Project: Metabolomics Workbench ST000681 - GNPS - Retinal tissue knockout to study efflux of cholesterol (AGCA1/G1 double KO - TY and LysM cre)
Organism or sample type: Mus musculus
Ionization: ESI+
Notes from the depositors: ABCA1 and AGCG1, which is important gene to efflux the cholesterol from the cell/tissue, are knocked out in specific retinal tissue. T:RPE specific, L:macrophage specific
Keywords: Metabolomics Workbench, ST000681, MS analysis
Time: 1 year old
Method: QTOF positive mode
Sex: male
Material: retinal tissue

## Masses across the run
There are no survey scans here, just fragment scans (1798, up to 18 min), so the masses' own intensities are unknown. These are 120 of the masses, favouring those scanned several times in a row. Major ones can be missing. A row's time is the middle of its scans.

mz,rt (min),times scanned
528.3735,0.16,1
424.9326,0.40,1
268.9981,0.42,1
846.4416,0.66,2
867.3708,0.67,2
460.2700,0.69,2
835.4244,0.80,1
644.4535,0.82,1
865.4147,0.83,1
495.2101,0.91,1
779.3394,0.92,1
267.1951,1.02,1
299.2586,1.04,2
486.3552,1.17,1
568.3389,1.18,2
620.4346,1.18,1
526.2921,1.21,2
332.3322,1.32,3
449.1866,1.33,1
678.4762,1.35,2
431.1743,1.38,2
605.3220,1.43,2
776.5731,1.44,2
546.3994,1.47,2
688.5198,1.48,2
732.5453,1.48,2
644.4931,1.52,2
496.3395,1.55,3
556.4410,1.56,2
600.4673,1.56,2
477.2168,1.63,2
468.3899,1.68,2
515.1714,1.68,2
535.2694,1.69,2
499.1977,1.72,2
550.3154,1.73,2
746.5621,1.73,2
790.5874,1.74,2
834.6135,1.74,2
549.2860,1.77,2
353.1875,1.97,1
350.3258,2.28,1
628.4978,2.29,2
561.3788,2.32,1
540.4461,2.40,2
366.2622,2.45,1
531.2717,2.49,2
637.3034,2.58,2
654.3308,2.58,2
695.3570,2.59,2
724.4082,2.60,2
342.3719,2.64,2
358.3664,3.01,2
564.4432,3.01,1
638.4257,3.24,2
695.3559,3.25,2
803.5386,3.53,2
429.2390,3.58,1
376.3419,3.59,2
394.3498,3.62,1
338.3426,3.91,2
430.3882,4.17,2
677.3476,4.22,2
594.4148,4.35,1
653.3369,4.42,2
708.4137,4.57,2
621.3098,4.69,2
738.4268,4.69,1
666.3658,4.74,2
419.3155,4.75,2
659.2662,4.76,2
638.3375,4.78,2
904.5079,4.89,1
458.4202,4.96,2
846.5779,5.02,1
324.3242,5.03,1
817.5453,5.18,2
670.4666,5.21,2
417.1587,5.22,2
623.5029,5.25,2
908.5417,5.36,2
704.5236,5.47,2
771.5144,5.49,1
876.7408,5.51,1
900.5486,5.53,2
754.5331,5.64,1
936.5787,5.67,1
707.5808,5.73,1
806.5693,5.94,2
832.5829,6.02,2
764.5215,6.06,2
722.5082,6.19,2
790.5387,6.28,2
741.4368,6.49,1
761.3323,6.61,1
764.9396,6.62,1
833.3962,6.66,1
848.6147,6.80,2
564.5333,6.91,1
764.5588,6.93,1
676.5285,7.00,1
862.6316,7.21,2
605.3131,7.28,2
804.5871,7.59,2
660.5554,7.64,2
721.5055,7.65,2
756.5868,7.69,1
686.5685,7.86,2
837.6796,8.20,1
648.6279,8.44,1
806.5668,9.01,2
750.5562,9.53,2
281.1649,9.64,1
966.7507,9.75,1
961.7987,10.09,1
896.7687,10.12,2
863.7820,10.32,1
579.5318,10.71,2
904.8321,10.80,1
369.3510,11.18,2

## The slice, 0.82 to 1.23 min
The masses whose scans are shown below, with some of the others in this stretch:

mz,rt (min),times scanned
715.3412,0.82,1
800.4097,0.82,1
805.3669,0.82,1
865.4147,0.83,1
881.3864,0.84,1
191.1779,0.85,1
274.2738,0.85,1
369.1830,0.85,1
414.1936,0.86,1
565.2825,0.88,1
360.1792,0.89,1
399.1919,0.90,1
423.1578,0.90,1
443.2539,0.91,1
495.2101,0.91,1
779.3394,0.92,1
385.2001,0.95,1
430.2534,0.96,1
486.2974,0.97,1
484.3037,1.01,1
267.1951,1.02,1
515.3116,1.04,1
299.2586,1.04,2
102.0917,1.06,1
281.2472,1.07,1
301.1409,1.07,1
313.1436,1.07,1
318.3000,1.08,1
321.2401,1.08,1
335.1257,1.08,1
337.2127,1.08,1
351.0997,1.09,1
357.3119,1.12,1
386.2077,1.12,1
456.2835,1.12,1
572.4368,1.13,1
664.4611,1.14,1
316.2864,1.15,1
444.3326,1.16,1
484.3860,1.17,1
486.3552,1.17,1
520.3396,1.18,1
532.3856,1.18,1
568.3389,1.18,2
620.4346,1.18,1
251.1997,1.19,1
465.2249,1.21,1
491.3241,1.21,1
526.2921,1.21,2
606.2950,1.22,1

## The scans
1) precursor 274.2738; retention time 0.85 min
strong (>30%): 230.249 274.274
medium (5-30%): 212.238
Ion C16H36NO2+, likely [M+H]+ of C16H35NO2; structure open. Confidence 0.78.
Annotated peaks: 212.238 = C14H30N+ (C2H6O2 lost); 230.249 = C14H32NO+ (C2H4O lost); 274.274 = precursor
Structure candidates for C16H32O2 [M+NH4]+, most likely first: 0.11 Palmitic acid, CCCCCCCCCCCCCCCC(=O)O; 0.89 something else

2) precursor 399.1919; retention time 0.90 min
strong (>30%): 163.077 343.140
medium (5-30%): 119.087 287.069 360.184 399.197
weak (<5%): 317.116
Ranked ion formulas (unconfirmed): C22H27N2O5+ 0.31. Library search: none.

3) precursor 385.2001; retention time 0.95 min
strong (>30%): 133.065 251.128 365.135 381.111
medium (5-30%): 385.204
Tentative composition C23H29O5+. Some main peaks are unassigned, so the spectrum may be mixed.

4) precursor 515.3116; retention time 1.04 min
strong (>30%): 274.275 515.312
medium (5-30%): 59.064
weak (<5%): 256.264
Ranked ion formulas (unconfirmed): C29H43N2O6+ 0.29. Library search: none.

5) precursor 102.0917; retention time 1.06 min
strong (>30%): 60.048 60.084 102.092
Tentative composition C5H12NO+. Some main peaks are unassigned, so the spectrum may be mixed.

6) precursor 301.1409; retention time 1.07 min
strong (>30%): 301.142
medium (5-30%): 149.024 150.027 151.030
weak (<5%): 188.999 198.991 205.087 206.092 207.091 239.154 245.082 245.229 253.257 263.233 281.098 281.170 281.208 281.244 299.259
Composition C16H22NaO4+; not identified further.

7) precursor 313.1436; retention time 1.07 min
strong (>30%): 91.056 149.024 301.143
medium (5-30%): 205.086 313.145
Likely Benzyl butyl phthalate, CCCCOC(=O)c1ccccc1C(=O)OCc1ccccc1 or a close isomer (C19H20O4, [M+H]+). Confidence 0.83.
Annotated peaks: 149.024 = C8H5O3+ (C11H16O lost); 205.086 = C12H13O3+ (C7H8O lost); 313.145 = precursor
Structure candidates for C19H20O4 [M+H]+, most likely first: 0.21 Benzyl butyl phthalate, CCCCOC(=O)c1ccccc1C(=O)OCc1ccccc1; 0.79 something else

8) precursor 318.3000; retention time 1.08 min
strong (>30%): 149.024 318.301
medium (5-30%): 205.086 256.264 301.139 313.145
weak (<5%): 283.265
Composition C18H40NO3+; not identified further.

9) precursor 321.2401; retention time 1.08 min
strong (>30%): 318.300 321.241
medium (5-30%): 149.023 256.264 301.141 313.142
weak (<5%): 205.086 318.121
Composition C18H34NaO3+; not identified further. This ion alone may not settle the call. Some main peaks are unassigned, so the spectrum may be mixed.

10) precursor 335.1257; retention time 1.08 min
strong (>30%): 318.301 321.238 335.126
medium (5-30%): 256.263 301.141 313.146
Composition C19H20NaO4+; not identified further. This ion alone may not settle the call.

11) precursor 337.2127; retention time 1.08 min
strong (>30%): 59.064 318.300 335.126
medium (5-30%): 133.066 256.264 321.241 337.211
Tentative composition C18H34KO3+. This ion alone may not settle the call. Some main peaks are unassigned, so the spectrum may be mixed.

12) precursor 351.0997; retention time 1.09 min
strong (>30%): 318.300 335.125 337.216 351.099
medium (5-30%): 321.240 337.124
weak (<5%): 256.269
Tentative composition C19H20KO4+. This ion alone may not settle the call. Some main peaks are unassigned, so the spectrum may be mixed.

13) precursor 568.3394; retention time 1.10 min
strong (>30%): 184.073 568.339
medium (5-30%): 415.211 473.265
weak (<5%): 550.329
Likely the lipid LPC 22:6 (C30H50NO7P, [M+H]+). Confidence 0.70.
Annotated peaks: 184.073 = C5H15NO4P+; 473.265 = C24H42O7P+ (C6H9N lost); 550.329 = C30H49NO6P+ (H2O lost); 568.339 = precursor

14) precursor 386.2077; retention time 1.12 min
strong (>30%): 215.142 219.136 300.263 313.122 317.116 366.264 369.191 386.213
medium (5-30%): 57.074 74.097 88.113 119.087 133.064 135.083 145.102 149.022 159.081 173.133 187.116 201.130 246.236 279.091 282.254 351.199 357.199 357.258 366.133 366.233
Small ions: 173.133 C13H17+, 145.102 C11H13+, 88.113 C5H14N+, 74.097 C4H12N+. Formula: undetermined. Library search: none.

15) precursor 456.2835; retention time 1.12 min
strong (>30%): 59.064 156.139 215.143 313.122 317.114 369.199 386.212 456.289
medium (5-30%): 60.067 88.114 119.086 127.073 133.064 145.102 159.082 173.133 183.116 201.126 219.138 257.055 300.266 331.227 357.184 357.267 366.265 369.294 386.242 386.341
Small ions: 173.133 C13H17+, 145.102 C11H13+, 119.086 C9H11+. Formula: undetermined. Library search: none.

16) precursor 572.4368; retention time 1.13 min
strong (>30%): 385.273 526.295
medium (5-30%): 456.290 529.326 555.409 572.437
Tentative composition C28H62NO10+. This spectrum alone may not be enough to confirm it. Some main peaks are unassigned, so the spectrum may be mixed.

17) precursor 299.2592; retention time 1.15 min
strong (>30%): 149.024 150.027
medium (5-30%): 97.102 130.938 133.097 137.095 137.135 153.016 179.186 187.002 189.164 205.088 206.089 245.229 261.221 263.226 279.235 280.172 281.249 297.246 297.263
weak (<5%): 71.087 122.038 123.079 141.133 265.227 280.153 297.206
Mass differences fit 3 H2O to 245.229. Small ions: 97.102 C7H13+. Formula: undetermined. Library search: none.

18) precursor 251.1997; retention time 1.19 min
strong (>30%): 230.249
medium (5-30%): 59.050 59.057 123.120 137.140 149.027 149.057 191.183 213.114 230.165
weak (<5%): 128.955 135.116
Tentative composition C16H27O2+. A better scan would help confirm this. Some main peaks are unassigned, so the spectrum may be mixed.

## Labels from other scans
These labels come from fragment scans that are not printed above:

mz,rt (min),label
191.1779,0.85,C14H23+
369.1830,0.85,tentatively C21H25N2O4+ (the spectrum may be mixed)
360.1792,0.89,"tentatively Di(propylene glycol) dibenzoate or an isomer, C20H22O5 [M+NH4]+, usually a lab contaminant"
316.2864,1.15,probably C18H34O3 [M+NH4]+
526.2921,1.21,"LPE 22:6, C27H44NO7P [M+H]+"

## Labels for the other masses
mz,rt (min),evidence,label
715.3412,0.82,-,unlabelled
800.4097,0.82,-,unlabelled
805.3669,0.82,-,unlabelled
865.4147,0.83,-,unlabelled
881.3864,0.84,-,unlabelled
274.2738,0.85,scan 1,probably C16H35NO2 [M+H]+
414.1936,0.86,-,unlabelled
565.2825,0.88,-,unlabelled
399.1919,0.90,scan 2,unlabelled
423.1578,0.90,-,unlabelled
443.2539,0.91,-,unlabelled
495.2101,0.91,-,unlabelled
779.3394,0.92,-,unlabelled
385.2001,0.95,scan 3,tentatively C23H29O5+ (the spectrum may be mixed)
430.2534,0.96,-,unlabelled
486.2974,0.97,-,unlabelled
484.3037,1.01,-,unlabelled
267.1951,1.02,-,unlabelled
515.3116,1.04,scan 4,unlabelled
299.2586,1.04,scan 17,unlabelled
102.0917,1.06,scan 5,tentatively C5H12NO+ (the spectrum may be mixed)
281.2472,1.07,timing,probably [M+H-H2O]+ of the molecule that gives 316.2864 (C18H34O3)
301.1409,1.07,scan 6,probably C16H22NaO4+
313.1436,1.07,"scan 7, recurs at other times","likely Benzyl butyl phthalate or an isomer, C19H20O4 [M+H]+, usually a lab contaminant (perhaps background, or a peak's tail)"
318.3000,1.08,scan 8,probably C18H40NO3+
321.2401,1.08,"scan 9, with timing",probably [M+Na]+ of the molecule that gives 316.2864 (C18H34O3)
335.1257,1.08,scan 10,probably C19H20NaO4+
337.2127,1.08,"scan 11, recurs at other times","tentatively C18H34KO3+ (the spectrum may be mixed) (perhaps background, or a peak's tail)"
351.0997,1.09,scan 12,tentatively C19H20KO4+ (the spectrum may be mixed)
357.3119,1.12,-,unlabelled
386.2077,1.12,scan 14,unlabelled
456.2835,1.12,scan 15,unlabelled
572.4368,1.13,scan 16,tentatively C28H62NO10+ (the spectrum may be mixed)
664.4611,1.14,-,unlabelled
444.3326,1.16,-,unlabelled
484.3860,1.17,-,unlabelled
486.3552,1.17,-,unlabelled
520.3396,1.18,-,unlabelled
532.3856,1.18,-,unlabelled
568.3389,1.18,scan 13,"likely LPC 22:6, C30H50NO7P [M+H]+"
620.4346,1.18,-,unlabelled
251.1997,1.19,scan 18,tentatively C16H27O2+ (the spectrum may be mixed)
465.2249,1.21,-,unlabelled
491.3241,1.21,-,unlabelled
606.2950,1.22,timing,probably [M+K]+ of the molecule that gives 568.3389 (likely LPC 22:6)

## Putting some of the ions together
- At 1.15 min, 3 masses probably come from one molecule, C18H34O3: 316.2864 [M+NH4]+, 321.2401 [M+Na]+ and 281.2472 [M+H-H2O]+.
- At 1.18 min, 2 masses probably come from one molecule, likely LPC 22:6 (C30H50NO7P): 568.3389 [M+H]+ and 606.2950 [M+K]+.